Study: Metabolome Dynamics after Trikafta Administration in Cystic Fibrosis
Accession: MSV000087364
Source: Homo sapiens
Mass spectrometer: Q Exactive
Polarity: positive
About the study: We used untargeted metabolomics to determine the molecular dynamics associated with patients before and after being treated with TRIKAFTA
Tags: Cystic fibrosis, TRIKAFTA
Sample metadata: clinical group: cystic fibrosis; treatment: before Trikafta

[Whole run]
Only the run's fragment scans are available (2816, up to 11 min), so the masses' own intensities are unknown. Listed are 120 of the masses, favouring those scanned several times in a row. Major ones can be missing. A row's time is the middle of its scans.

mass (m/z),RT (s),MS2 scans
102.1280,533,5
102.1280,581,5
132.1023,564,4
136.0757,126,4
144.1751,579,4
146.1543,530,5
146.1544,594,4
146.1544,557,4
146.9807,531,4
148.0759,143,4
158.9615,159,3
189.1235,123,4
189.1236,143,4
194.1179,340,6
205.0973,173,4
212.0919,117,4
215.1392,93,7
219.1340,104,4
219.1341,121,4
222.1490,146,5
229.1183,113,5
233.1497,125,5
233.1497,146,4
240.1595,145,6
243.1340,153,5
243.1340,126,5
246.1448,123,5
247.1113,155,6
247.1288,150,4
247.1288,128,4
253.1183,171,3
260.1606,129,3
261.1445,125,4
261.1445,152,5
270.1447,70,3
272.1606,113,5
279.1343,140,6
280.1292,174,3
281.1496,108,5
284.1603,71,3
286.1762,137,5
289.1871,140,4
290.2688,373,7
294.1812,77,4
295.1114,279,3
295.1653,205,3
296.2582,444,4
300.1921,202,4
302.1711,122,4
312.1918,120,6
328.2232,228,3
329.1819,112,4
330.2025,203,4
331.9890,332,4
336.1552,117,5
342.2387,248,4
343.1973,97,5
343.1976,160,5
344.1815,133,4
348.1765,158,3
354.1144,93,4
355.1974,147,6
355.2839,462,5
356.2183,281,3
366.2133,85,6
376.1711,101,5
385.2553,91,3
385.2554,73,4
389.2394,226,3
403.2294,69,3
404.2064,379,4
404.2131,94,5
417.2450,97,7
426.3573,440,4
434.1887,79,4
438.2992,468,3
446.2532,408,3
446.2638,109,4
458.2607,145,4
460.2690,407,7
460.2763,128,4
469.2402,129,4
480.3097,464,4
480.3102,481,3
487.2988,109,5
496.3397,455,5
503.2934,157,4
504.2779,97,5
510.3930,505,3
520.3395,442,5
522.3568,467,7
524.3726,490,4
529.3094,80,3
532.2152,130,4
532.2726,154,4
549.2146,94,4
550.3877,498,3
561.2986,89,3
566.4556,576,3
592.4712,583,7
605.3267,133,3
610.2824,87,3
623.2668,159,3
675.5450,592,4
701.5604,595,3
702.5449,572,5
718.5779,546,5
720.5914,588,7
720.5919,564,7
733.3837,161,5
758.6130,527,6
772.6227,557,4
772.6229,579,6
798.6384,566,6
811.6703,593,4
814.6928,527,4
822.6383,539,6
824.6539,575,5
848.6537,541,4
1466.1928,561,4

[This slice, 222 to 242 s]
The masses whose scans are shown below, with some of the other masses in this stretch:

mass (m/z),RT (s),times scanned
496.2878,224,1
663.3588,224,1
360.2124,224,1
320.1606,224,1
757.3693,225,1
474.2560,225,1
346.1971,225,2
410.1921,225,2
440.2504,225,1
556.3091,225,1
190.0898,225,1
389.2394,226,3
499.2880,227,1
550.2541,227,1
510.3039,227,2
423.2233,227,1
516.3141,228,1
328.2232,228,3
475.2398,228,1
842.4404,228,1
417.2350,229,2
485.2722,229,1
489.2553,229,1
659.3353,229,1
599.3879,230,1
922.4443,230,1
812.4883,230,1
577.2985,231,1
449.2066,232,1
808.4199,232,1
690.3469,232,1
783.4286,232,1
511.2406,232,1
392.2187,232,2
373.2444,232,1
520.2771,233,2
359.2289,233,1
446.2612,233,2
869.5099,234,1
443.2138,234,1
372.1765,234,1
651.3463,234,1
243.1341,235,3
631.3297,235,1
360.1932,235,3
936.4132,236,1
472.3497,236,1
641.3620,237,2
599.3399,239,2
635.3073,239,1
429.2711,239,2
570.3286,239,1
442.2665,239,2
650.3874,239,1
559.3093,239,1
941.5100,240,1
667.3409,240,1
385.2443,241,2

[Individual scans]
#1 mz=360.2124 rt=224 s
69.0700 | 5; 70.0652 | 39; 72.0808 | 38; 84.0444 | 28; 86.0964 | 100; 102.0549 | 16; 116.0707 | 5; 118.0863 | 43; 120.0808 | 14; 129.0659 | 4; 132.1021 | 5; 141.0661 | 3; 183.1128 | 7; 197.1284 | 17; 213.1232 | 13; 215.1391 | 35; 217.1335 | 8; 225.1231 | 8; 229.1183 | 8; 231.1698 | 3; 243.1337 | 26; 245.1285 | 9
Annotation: Likely formula C16H29N3O6 ([M+H]+, ion C16H30N3O6+).
Candidates for C16H29N3O6 [M+H]+, with the chance of each: Ile-Glu-Val, CCC(C)C(N)C(=O)NC(CCC(=O)O)C(=O)NC(C(=O)O)C(C)C, p=43% | Leu-Glu-Val, CC(C)CC(N)C(=O)NC(CCC(=O)O)C(=O)NC(C(=O)O)C(C)C, p=9% | other, p=48%
Annotated peaks: 245.1285: C14H17N2O2+ | 243.1337: C11H19N2O4+ (C5H11NO2 lost) | 229.1183: C10H17N2O4+ (C6H13NO2 lost) | 225.1231: C11H17N2O3+ (C5H13NO3 lost) | 217.1335: C13H17N2O+ | 215.1391: C10H19N2O3+ (C6H11NO3 lost) | 213.1232: C10H17N2O3+ (C6H13NO3 lost) | 197.1284: C10H17N2O2+ (C6H13NO4 lost) | 183.1128: C9H15N2O2+ (C7H15NO4 lost) | 132.1021: C6H14NO2+ | 120.0808: C8H10N+ | 118.0863: C5H12NO2+ | 116.0707: C5H10NO2+ | 102.0549: C4H8NO2+ | 86.0964: C5H12N+ | 84.0444: C4H6NO+ | 72.0808: C4H10N+ | 70.0652: C4H8N+ | 69.0700: C5H9+

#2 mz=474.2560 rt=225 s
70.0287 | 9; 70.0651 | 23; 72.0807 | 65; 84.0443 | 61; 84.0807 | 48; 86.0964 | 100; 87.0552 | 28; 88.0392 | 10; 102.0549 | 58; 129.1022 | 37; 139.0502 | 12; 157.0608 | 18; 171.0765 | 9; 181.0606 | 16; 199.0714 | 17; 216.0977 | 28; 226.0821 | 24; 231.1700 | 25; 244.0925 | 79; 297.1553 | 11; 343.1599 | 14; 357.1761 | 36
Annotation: Likely formula C20H35N5O8 ([M+H]+, ion C20H36N5O8+). Likely class: Polypeptides.
Candidates for C20H35N5O8 [M+H]+, with the chance of each: CC(C)CC(NC(=O)C(CCC(=O)O)NC(=O)C(N)CC(N)=O)C(=O)NC(C(=O)O)C(C)C (in silico), p=10% | CCC(C)C(NC(=O)C(CCC(=O)O)NC(=O)C(N)CC(N)=O)C(=O)NC(C(=O)O)C(C)C (in silico), p=3% | other, p=87%
Annotated peaks: 357.1761: C15H25N4O6+ (C5H11NO2 lost) | 343.1599: C14H23N4O6+ (C6H13NO2 lost) | 244.0925: C9H14N3O5+ | 231.1700: C11H23N2O3+ | 226.0821: C9H12N3O4+ | 216.0977: C8H14N3O4+ | 199.0714: C8H11N2O4+ | 181.0606: C8H9N2O3+ | 171.0765: C7H11N2O3+ | 157.0608: C6H9N2O3+ | 139.0502: C6H7N2O2+ | 129.1022: C6H13N2O+ | 102.0549: C4H8NO2+ | 88.0392: C3H6NO2+ | 87.0552: C3H7N2O+ | 86.0964: C5H12N+ | 84.0807: C5H10N+ | 84.0443: C4H6NO+ | 72.0807: C4H10N+ | 70.0651: C4H8N+ | 70.0287: C3H4NO+

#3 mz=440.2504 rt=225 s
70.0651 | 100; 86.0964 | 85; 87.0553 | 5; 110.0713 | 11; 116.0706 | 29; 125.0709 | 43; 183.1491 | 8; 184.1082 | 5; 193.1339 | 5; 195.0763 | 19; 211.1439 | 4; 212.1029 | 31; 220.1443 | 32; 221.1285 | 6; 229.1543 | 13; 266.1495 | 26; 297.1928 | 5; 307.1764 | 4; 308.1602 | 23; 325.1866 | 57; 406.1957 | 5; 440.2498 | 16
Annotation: Likely formula C20H33N5O6 ([M+H]+, ion C20H34N5O6+).
Candidates for C20H33N5O6 [M+H]+, with the chance of each: CC(C)CC(NC(=O)C1CCCN1C(=O)C(N)CC(N)=O)C(=O)N1CCCC1C(=O)O (in silico), p=7% | CCC(C)C(NC(=O)C1CCCN1C(=O)C(N)CC(N)=O)C(=O)N1CCCC1C(=O)O (in silico), p=4% | other, p=89%
Annotated peaks: 440.2498: C20H34N5O6+ (precursor) | 325.1866: C15H25N4O4+ (C5H9NO2 lost) | 308.1602: C15H22N3O4+ (C5H12N2O2 lost) | 307.1764: C15H23N4O3+ (C5H11NO3 lost) | 297.1928: C14H25N4O3+ (C6H9NO3 lost) | 266.1495: C13H20N3O3+ (C7H14N2O3 lost) | 229.1543: C11H21N2O3+ | 221.1285: C12H17N2O2+ | 220.1443: C12H18N3O+ | 212.1029: C9H14N3O3+ | 211.1439: C11H19N2O2+ | 195.0763: C9H11N2O3+ | 193.1339: C11H17N2O+ | 184.1082: C8H14N3O2+ | 183.1491: C10H19N2O+ | 125.0709: C6H9N2O+ | 116.0706: C5H10NO2+ | 110.0713: C5H8N3+ | 87.0553: C3H7N2O+ | 86.0964: C5H12N+ | 70.0651: C4H8N+

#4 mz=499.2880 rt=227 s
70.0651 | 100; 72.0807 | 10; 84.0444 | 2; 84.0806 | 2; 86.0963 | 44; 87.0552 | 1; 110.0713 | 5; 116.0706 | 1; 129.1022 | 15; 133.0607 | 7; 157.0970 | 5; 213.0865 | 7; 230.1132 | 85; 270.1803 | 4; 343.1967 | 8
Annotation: Likely formula C22H38N6O7 ([M+H]+, ion C22H39N6O7+).
Annotated peaks: 343.1967: C15H27N4O5+ (C7H12N2O2 lost) | 230.1132: C9H16N3O4+ | 213.0865: C9H13N2O4+ | 157.0970: C7H13N2O2+ | 133.0607: C4H9N2O3+ | 129.1022: C6H13N2O+ | 110.0713: C5H8N3+ | 86.0963: C5H12N+ | 72.0807: C4H10N+ | 70.0651: C4H8N+

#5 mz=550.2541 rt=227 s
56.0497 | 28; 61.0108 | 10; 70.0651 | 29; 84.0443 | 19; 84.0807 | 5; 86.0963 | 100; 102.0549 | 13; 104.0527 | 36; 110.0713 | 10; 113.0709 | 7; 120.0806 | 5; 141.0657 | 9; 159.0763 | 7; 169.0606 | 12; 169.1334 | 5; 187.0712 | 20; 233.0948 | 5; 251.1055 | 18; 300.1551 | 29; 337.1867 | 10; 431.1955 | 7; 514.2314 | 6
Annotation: Likely formula C22H39N5O9S ([M+H]+, ion C22H40N5O9S+). Likely class: Carboxylic acids and derivatives.
Candidates for C22H39N5O9S [M+H]+, with the chance of each: CSCCC(NC(=O)C(CC(C)C)NC(=O)CNC(=O)C(N)CCC(=O)O)C(=O)NC(C(=O)O)C(C)O (in silico), p=12% | other, p=88%
Annotated peaks: 514.2314: C22H36N5O7S+ (2 H2O lost) | 431.1955: C18H31N4O6S+ (C4H9NO3 lost) | 300.1551: C13H22N3O5+ | 187.0712: C7H11N2O4+ | 169.1334: C9H17N2O+ | 169.0606: C7H9N2O3+ | 159.0763: C6H11N2O3+ | 141.0657: C6H9N2O2+ | 120.0806: C8H10N+ | 113.0709: C5H9N2O+ | 110.0713: C5H8N3+ | 104.0527: C4H10NS+ | 102.0549: C4H8NO2+ | 86.0963: C5H12N+ | 84.0807: C5H10N+ | 84.0443: C4H6NO+ | 70.0651: C4H8N+ | 61.0108: C2H5S+ | 56.0497: C3H6N+

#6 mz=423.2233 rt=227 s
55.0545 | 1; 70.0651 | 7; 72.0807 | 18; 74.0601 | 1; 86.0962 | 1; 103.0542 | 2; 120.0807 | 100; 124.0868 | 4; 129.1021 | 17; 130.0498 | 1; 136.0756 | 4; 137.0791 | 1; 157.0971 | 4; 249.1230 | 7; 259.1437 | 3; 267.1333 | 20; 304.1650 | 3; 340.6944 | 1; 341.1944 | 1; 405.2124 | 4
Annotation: Comes out with scan 3, and the two masses fit one molecule, C20H33N5O6, as [M+H]+ there and [M+H-NH3]+ here. So this ion is probably C20H31N4O6+.
Candidates for C20H30N4O6 [M+H]+, with the chance of each: CC(C)C(NC(=O)CN)C(=O)NC(Cc1ccccc1)C(=O)NC(C(=O)O)C(C)O (in silico), p=17% | other, p=83%
Annotated peaks: 267.1333: C13H19N2O4+ (C7H12N2O2 lost) | 249.1230: C13H17N2O3+ (C7H14N2O3 lost) | 157.0971: C7H13N2O2+ | 136.0756: C8H10NO+ | 129.1021: C6H13N2O+ | 124.0868: C6H10N3+ | 120.0807: C8H10N+ | 72.0807: C4H10N+ | 70.0651: C4H8N+

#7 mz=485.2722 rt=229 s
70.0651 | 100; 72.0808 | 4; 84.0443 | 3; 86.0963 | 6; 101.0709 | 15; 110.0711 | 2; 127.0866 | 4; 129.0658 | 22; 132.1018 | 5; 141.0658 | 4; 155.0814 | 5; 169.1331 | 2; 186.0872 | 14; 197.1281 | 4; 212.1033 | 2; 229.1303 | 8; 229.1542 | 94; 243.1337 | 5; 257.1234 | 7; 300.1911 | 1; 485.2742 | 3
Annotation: Composition C21H37N6O7+; not identified further. Another ion of the same compound would help confirm this.
Annotated peaks: 485.2742: C21H37N6O7+ (precursor) | 257.1234: C10H17N4O4+ | 243.1337: C11H19N2O4+ | 229.1542: C11H21N2O3+ | 229.1303: C9H17N4O3+ | 186.0872: C7H12N3O3+ | 155.0814: C7H11N2O2+ | 141.0658: C6H9N2O2+ | 132.1018: C6H14NO2+ | 129.0658: C5H9N2O2+ | 127.0866: C6H11N2O+ | 101.0709: C4H9N2O+ | 86.0963: C5H12N+ | 70.0651: C4H8N+

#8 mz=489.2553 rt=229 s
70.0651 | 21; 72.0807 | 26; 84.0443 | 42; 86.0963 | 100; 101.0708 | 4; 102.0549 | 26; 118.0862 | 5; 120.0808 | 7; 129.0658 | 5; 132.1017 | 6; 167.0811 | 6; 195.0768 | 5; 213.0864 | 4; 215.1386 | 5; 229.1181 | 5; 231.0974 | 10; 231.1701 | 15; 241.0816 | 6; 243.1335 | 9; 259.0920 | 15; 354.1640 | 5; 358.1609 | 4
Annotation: Likely formula C21H36N4O9 ([M+H]+, ion C21H37N4O9+).
Annotated peaks: 358.1609: C15H24N3O7+ (C6H13NO2 lost) | 259.0920: C10H15N2O6+ | 243.1335: C11H19N2O4+ | 241.0816: C10H13N2O5+ | 231.1701: C11H23N2O3+ | 231.0974: C9H15N2O5+ | 229.1181: C10H17N2O4+ | 215.1386: C10H19N2O3+ | 213.0864: C9H13N2O4+ | 195.0768: C9H11N2O3+ | 167.0811: C8H11N2O2+ | 132.1017: C6H14NO2+ | 129.0658: C5H9N2O2+ | 120.0808: C8H10N+ | 118.0862: C5H12NO2+ | 102.0549: C4H8NO2+ | 101.0708: C4H9N2O+ | 86.0963: C5H12N+ | 84.0443: C4H6NO+ | 72.0807: C4H10N+ | 70.0651: C4H8N+

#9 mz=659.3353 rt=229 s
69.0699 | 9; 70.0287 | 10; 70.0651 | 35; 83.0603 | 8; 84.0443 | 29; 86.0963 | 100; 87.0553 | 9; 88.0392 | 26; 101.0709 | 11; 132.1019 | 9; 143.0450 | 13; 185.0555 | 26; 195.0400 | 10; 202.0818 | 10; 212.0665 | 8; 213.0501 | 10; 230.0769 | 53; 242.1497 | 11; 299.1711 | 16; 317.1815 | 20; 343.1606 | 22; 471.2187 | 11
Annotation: Likely formula C27H46N8O11 ([M+H]+, ion C27H47N8O11+).
Annotated peaks: 471.2187: C19H31N6O8+ (C8H16N2O3 lost) | 242.1497: C11H20N3O3+ | 230.0769: C8H12N3O5+ | 213.0501: C8H9N2O5+ | 212.0665: C8H10N3O4+ | 202.0818: C7H12N3O4+ | 195.0400: C8H7N2O4+ | 185.0555: C7H9N2O4+ | 143.0450: C5H7N2O3+ | 132.1019: C6H14NO2+ | 101.0709: C4H9N2O+ | 88.0392: C3H6NO2+ | 87.0553: C3H7N2O+ | 86.0963: C5H12N+ | 84.0443: C4H6NO+ | 83.0603: C4H7N2+ | 70.0651: C4H8N+ | 70.0287: C3H4NO+ | 69.0699: C5H9+

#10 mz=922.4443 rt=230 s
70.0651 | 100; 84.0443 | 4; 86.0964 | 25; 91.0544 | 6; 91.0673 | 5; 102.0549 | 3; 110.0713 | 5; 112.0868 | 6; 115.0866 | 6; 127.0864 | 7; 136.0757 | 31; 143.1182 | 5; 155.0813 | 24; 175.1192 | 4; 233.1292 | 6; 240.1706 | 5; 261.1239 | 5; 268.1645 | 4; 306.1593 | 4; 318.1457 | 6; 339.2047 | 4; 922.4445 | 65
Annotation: By mass alone: 143.1182 C7H15N2O+, 115.0866 C5H11N2O+, 112.0868 C5H10N3+, 91.0544 C7H7+, 86.0964 C5H12N+, 70.0651 C4H8N+.

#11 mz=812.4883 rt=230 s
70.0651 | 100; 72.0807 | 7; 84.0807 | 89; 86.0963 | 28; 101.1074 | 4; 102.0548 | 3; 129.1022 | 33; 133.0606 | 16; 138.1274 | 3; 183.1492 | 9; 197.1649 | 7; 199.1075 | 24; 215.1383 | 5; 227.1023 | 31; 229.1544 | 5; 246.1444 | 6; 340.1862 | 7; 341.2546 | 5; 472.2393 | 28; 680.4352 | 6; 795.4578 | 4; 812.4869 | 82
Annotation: By mass alone: 86.0963 C5H12N+, 84.0807 C5H10N+, 72.0807 C4H10N+, 70.0651 C4H8N+.

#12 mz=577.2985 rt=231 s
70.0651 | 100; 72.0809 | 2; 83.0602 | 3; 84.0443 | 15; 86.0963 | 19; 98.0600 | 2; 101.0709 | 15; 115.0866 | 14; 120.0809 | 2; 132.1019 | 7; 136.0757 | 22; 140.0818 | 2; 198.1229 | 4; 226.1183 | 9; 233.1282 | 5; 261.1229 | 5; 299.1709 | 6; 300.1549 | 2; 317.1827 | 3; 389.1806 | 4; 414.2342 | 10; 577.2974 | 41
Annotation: Likely formula C27H40N6O8 ([M+H]+, ion C27H41N6O8+).
Candidates for C27H40N6O8 [M+H]+, with the chance of each: CC(C)CC(NC(=O)CNC(=O)C(CCC(N)=O)NC(=O)C1CCCN1C(=O)C(N)Cc1ccc(O)cc1)C(=O)O (in silico), p=13% | CCC(C)C(NC(=O)CNC(=O)C(CCC(N)=O)NC(=O)C1CCCN1C(=O)C(N)Cc1ccc(O)cc1)C(=O)O (in silico), p=4% | other, p=83%
Annotated peaks: 577.2974: C27H41N6O8+ (precursor) | 414.2342: C18H32N5O6+ (C9H9NO2 lost) | 261.1229: C14H17N2O3+ | 233.1282: C13H17N2O2+ | 226.1183: C10H16N3O3+ | 136.0757: C8H10NO+ | 132.1019: C6H14NO2+ | 115.0866: C5H11N2O+ | 101.0709: C4H9N2O+ | 86.0963: C5H12N+ | 84.0443: C4H6NO+ | 70.0651: C4H8N+

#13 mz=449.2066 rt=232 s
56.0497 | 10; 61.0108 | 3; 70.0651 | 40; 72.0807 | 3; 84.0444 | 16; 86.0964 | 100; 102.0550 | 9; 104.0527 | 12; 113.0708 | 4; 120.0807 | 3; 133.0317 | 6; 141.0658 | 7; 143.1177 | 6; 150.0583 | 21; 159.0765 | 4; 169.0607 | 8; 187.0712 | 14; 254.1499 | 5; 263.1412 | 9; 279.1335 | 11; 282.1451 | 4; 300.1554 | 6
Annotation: Likely formula C18H32N4O7S ([M+H]+, ion C18H33N4O7S+). A better scan would help confirm this.
Candidates for C18H32N4O7S [M+H]+, with the chance of each: CSCCC(NC(=O)C(C)NC(C)=O)C(=O)NC(C(=O)NC(CO)C(=O)O)C(C)C (in silico), p=16% | other, p=84%
Annotated peaks: 300.1554: C13H22N3O5+ (C5H11NO2S lost) | 279.1335: C14H19N2O4+ | 263.1412: C11H23N2O3S+ (C7H10N2O4 lost) | 254.1499: C12H20N3O3+ (C6H13NO4S lost) | 187.0712: C7H11N2O4+ | 169.0607: C7H9N2O3+ | 150.0583: C5H12NO2S+ | 143.1177: C7H15N2O+ | 141.0658: C6H9N2O2+ | 133.0317: C5H9O2S+ | 104.0527: C4H10NS+ | 102.0550: C4H8NO2+ | 86.0964: C5H12N+ | 84.0444: C4H6NO+ | 70.0651: C4H8N+ | 56.0497: C3H6N+

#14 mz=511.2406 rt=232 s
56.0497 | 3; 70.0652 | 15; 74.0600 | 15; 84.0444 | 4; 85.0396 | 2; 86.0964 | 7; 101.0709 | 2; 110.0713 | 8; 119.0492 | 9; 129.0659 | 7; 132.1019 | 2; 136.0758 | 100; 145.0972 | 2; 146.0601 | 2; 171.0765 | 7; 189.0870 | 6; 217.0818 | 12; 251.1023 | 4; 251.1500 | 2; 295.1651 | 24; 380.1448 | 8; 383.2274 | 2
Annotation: Likely formula C23H34N4O9 ([M+H]+, ion C23H35N4O9+). Likely class: Polypeptides.
Candidates for C23H34N4O9 [M+H]+, with the chance of each: CC(C)CC(NC(=O)C(Cc1ccc(O)cc1)NC(=O)C(CC(=O)O)NC(=O)C(N)C(C)O)C(=O)O (in silico), p=6% | CCC(C)C(NC(=O)C(Cc1ccc(O)cc1)NC(=O)C(CC(=O)O)NC(=O)C(N)C(C)O)C(=O)O (in silico), p=6% | other, p=88%
Annotated peaks: 380.1448: C17H22N3O7+ (C6H13NO2 lost) | 295.1651: C15H23N2O4+ | 217.0818: C8H13N2O5+ | 189.0870: C7H13N2O4+ | 171.0765: C7H11N2O3+ | 136.0758: C8H10NO+ | 129.0659: C5H9N2O2+ | 119.0492: C8H7O+ | 110.0713: C5H8N3+ | 86.0964: C5H12N+ | 74.0600: C3H8NO+ | 70.0652: C4H8N+

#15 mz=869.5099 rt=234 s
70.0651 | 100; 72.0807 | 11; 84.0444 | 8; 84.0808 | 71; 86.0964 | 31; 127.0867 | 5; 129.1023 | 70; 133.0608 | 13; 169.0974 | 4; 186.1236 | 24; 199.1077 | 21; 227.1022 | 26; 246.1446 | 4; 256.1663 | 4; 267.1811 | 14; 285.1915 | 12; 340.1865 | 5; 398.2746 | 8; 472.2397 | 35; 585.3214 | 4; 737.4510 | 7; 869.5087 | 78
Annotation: By mass alone: 129.1023 C6H13N2O+, 86.0964 C5H12N+, 84.0808 C5H10N+, 84.0444 C4H6NO+, 72.0807 C4H10N+, 70.0651 C4H8N+.

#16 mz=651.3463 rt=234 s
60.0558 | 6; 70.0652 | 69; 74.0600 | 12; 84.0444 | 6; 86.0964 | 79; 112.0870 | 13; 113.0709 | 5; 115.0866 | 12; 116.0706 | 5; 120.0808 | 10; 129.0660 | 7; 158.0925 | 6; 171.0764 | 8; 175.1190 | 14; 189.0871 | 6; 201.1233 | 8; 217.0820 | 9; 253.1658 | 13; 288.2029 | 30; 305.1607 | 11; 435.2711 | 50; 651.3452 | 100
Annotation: Likely formula C29H46N8O9 ([M+H]+, ion C29H47N8O9+). Likely class: Carboxylic acids and derivatives.
Candidates for C29H46N8O9 [M+H]+, with the chance of each: CC(C)CC(NC(=O)C(CC(=O)O)NC(=O)C(N)C(C)O)C(=O)NC(CCCNC(=N)N)C(=O)NC(Cc1ccccc1)C(=O)O (in silico), p=12% | other, p=88%
Annotated peaks: 651.3452: C29H47N8O9+ (precursor) | 288.2029: C12H26N5O3+ | 201.1233: C9H17N2O3+ | 189.0871: C7H13N2O4+ | 175.1190: C6H15N4O2+ | 171.0764: C7H11N2O3+ | 158.0925: C6H12N3O2+ | 129.0660: C5H9N2O2+ | 120.0808: C8H10N+ | 116.0706: C5H10NO2+ | 115.0866: C5H11N2O+ | 113.0709: C5H9N2O+ | 112.0870: C5H10N3+ | 86.0964: C5H12N+ | 84.0444: C4H6NO+ | 74.0600: C3H8NO+ | 70.0652: C4H8N+

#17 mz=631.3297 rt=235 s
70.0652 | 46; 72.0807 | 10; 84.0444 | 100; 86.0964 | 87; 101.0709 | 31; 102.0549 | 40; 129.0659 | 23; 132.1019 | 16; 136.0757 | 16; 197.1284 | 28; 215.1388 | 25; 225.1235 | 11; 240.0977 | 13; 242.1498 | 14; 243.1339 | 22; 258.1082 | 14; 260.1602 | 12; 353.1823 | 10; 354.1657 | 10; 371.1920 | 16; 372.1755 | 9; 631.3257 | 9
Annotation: Likely formula C27H46N6O11 ([M+H]+, ion C27H47N6O11+).
Annotated peaks: 631.3257: C27H47N6O11+ (precursor) | 372.1755: C16H26N3O7+ | 354.1657: C16H24N3O6+ | 260.1602: C11H22N3O4+ | 258.1082: C10H16N3O5+ | 242.1498: C11H20N3O3+ | 240.0977: C10H14N3O4+ | 225.1235: C11H17N2O3+ | 215.1388: C10H19N2O3+ | 197.1284: C10H17N2O2+ | 136.0757: C8H10NO+ | 132.1019: C6H14NO2+ | 129.0659: C5H9N2O2+ | 102.0549: C4H8NO2+ | 101.0709: C4H9N2O+ | 86.0964: C5H12N+ | 84.0444: C4H6NO+ | 72.0807: C4H10N+ | 70.0652: C4H8N+

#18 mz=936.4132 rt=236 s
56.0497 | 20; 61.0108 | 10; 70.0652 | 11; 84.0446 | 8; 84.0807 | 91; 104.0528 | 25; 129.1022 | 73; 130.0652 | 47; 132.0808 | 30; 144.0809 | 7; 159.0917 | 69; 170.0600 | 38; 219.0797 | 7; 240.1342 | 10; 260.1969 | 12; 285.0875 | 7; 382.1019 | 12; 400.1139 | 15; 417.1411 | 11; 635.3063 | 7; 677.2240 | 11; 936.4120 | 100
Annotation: Likely formula C41H61N9O14S ([M+H]+, ion C41H62N9O14S+).
Annotated peaks: 936.4120: C41H62N9O14S+ (precursor) | 260.1969: C12H26N3O3+ | 159.0917: C10H11N2+ | 144.0809: C10H10N+ | 132.0808: C9H10N+ | 130.0652: C9H8N+ | 129.1022: C6H13N2O+ | 104.0528: C4H10NS+ | 84.0807: C5H10N+ | 84.0446: C4H6NO+ | 70.0652: C4H8N+ | 61.0108: C2H5S+ | 56.0497: C3H6N+

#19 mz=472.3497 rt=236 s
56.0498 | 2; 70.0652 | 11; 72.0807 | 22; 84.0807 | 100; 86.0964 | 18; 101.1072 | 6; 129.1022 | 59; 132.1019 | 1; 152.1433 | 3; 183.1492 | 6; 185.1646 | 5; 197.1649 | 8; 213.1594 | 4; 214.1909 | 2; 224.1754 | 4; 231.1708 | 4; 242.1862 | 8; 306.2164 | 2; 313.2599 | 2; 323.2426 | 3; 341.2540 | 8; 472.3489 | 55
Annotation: Likely formula C23H45N5O5 ([M+H]+, ion C23H46N5O5+). Likely class: Polypeptides.
Annotated peaks: 472.3489: C23H46N5O5+ (precursor) | 341.2540: C17H33N4O3+ (C6H13NO2 lost) | 242.1862: C12H24N3O2+ | 231.1708: C11H23N2O3+ | 224.1754: C12H22N3O+ | 197.1649: C11H21N2O+ | 185.1646: C10H21N2O+ | 183.1492: C10H19N2O+ | 129.1022: C6H13N2O+ | 101.1072: C5H13N2+ | 86.0964: C5H12N+ | 84.0807: C5H10N+ | 72.0807: C4H10N+ | 70.0652: C4H8N+

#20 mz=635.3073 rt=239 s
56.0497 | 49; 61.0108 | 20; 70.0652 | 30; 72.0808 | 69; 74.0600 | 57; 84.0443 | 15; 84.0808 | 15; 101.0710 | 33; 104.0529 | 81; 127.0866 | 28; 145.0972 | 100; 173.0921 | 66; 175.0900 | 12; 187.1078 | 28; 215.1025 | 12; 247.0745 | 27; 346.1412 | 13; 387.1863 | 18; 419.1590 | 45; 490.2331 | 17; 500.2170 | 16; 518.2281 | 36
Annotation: Likely formula C26H46N6O10S ([M+H]+, ion C26H47N6O10S+). Likely class: Carboxylic acids and derivatives.
Annotated peaks: 518.2281: C21H36N5O8S+ (C5H11NO2 lost) | 500.2170: C21H34N5O7S+ (C5H13NO3 lost) | 490.2331: C20H36N5O7S+ (C6H11NO3 lost) | 419.1590: C16H27N4O7S+ | 387.1863: C16H27N4O7+ | 215.1025: C9H15N2O4+ | 187.1078: C8H15N2O3+ | 175.0900: C7H15N2OS+ | 173.0921: C7H13N2O3+ | 145.0972: C6H13N2O2+ | 127.0866: C6H11N2O+ | 104.0529: C4H10NS+ | 101.0710: C4H9N2O+ | 84.0808: C5H10N+ | 84.0443: C4H6NO+ | 74.0600: C3H8NO+ | 72.0808: C4H10N+ | 70.0652: C4H8N+ | 61.0108: C2H5S+ | 56.0497: C3H6N+

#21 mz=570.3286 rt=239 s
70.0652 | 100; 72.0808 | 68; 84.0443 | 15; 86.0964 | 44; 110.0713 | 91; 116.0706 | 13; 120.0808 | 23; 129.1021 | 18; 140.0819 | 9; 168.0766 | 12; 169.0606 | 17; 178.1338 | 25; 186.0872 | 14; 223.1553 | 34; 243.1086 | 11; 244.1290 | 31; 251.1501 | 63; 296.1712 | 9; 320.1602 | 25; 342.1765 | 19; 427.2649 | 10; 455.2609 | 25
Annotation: Candidate ion formulas, none certain: C30H44N5O6+ 0.12. By mass alone: 169.0606 C7H9N2O3+, 168.0766 C7H10N3O2+, 120.0808 C8H10N+, 116.0706 C5H10NO2+, 86.0964 C5H12N+, 84.0443 C4H6NO+, 72.0808 C4H10N+, 70.0652 C4H8N+.

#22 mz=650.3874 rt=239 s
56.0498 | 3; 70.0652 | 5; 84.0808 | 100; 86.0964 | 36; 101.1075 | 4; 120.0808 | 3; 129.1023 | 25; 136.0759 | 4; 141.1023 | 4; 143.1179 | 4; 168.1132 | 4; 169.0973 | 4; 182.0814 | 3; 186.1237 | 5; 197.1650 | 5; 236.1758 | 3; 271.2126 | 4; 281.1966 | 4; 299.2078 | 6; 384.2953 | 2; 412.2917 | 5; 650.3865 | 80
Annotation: Likely formula C31H51N7O8 ([M+H]+, ion C31H52N7O8+).
Annotated peaks: 650.3865: C31H52N7O8+ (precursor) | 299.2078: C14H27N4O3+ | 197.1650: C11H21N2O+ | 186.1237: C8H16N3O2+ | 168.1132: C8H14N3O+ | 143.1179: C7H15N2O+ | 141.1023: C7H13N2O+ | 129.1023: C6H13N2O+ | 86.0964: C5H12N+ | 84.0808: C5H10N+ | 70.0652: C4H8N+

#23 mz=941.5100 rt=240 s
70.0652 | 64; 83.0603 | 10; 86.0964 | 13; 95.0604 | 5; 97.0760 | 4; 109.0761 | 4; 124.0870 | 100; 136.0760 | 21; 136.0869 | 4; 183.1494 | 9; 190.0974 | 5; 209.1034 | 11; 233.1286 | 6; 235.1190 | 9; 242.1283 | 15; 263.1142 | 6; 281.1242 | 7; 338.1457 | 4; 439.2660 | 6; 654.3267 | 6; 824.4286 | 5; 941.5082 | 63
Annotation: Likely formula C45H68N10O12 ([M+H]+, ion C45H69N10O12+). Likely class: Polypeptides.
Annotated peaks: 941.5082: C45H69N10O12+ (precursor) | 263.1142: C12H15N4O3+ | 242.1283: C14H16N3O+ | 235.1190: C11H15N4O2+ | 233.1286: C13H17N2O2+ | 209.1034: C9H13N4O2+ | 190.0974: C10H12N3O+ | 183.1494: C10H19N2O+ | 136.0869: C7H10N3+ | 136.0760: C8H10NO+ | 124.0870: C6H10N3+ | 109.0761: C6H9N2+ | 95.0604: C5H7N2+ | 86.0964: C5H12N+ | 83.0603: C4H7N2+ | 70.0652: C4H8N+

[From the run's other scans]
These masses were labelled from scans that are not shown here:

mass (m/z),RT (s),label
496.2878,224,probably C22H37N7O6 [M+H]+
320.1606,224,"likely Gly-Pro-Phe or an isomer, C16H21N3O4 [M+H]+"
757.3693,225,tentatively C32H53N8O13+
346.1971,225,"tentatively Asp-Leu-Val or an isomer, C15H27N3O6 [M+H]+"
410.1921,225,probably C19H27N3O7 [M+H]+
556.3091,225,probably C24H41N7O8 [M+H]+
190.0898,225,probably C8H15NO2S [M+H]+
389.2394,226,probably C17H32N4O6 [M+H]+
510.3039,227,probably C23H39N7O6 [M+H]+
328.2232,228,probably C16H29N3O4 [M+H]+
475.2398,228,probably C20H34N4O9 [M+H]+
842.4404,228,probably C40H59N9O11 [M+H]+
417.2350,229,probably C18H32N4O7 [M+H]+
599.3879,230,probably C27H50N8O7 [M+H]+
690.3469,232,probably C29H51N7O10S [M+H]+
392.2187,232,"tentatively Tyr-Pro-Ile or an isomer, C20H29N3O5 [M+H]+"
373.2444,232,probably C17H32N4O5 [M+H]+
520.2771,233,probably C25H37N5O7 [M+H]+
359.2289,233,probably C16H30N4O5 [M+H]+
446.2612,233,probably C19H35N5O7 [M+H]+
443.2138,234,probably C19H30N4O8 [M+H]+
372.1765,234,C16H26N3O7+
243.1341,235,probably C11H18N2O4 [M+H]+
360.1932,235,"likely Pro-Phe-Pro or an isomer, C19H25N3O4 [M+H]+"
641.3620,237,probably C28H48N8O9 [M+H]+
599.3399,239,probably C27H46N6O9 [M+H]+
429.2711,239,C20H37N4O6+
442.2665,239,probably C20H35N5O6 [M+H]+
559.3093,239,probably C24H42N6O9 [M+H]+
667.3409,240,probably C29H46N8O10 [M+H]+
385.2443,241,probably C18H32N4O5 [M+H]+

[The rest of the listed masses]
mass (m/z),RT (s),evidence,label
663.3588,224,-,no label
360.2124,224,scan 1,probably C16H29N3O6 [M+H]+
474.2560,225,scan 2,probably C20H35N5O8 [M+H]+
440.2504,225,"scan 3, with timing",probably [M+NH4]+ of the molecule that gives 423.2233 (C20H30N4O6)
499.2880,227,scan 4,probably C22H38N6O7 [M+H]+
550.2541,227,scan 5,probably C22H39N5O9S [M+H]+
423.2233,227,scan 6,probably C20H30N4O6 [M+H]+
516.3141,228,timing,probably [M+NH4]+ of the molecule that gives 499.2880 (C22H38N6O7)
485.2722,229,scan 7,probably C21H37N6O7+
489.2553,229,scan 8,probably C21H36N4O9 [M+H]+
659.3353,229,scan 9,probably C27H46N8O11 [M+H]+
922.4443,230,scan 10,no label
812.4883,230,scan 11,no label
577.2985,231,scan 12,probably C27H40N6O8 [M+H]+
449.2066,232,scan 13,probably C18H32N4O7S [M+H]+
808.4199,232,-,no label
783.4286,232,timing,probably [2M+H]+ of the molecule that gives 392.2187 (tentatively Tyr-Pro-Ile or an isomer)
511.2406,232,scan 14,probably C23H34N4O9 [M+H]+
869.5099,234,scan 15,no label
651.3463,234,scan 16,probably C29H46N8O9 [M+H]+
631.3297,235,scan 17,probably C27H46N6O11 [M+H]+
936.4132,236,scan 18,probably C41H61N9O14S [M+H]+
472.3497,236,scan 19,probably C23H45N5O5 [M+H]+
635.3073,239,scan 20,probably C26H46N6O10S [M+H]+
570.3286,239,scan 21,no label
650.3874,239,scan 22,probably C31H51N7O8 [M+H]+
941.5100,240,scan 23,probably C45H68N10O12 [M+H]+

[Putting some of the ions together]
- At 227 s, 2 masses probably come from one molecule, C22H38N6O7: 499.2880 [M+H]+ and 516.3141 [M+NH4]+.
- At 227 s, 2 masses probably come from one molecule, C20H30N4O6: 423.2233 [M+H]+ and 440.2504 [M+NH4]+.
- At 232 s, 2 masses probably come from one molecule, tentatively Tyr-Pro-Ile or an isomer (C20H29N3O5): 392.2187 [M+H]+ and 783.4286 [2M+H]+.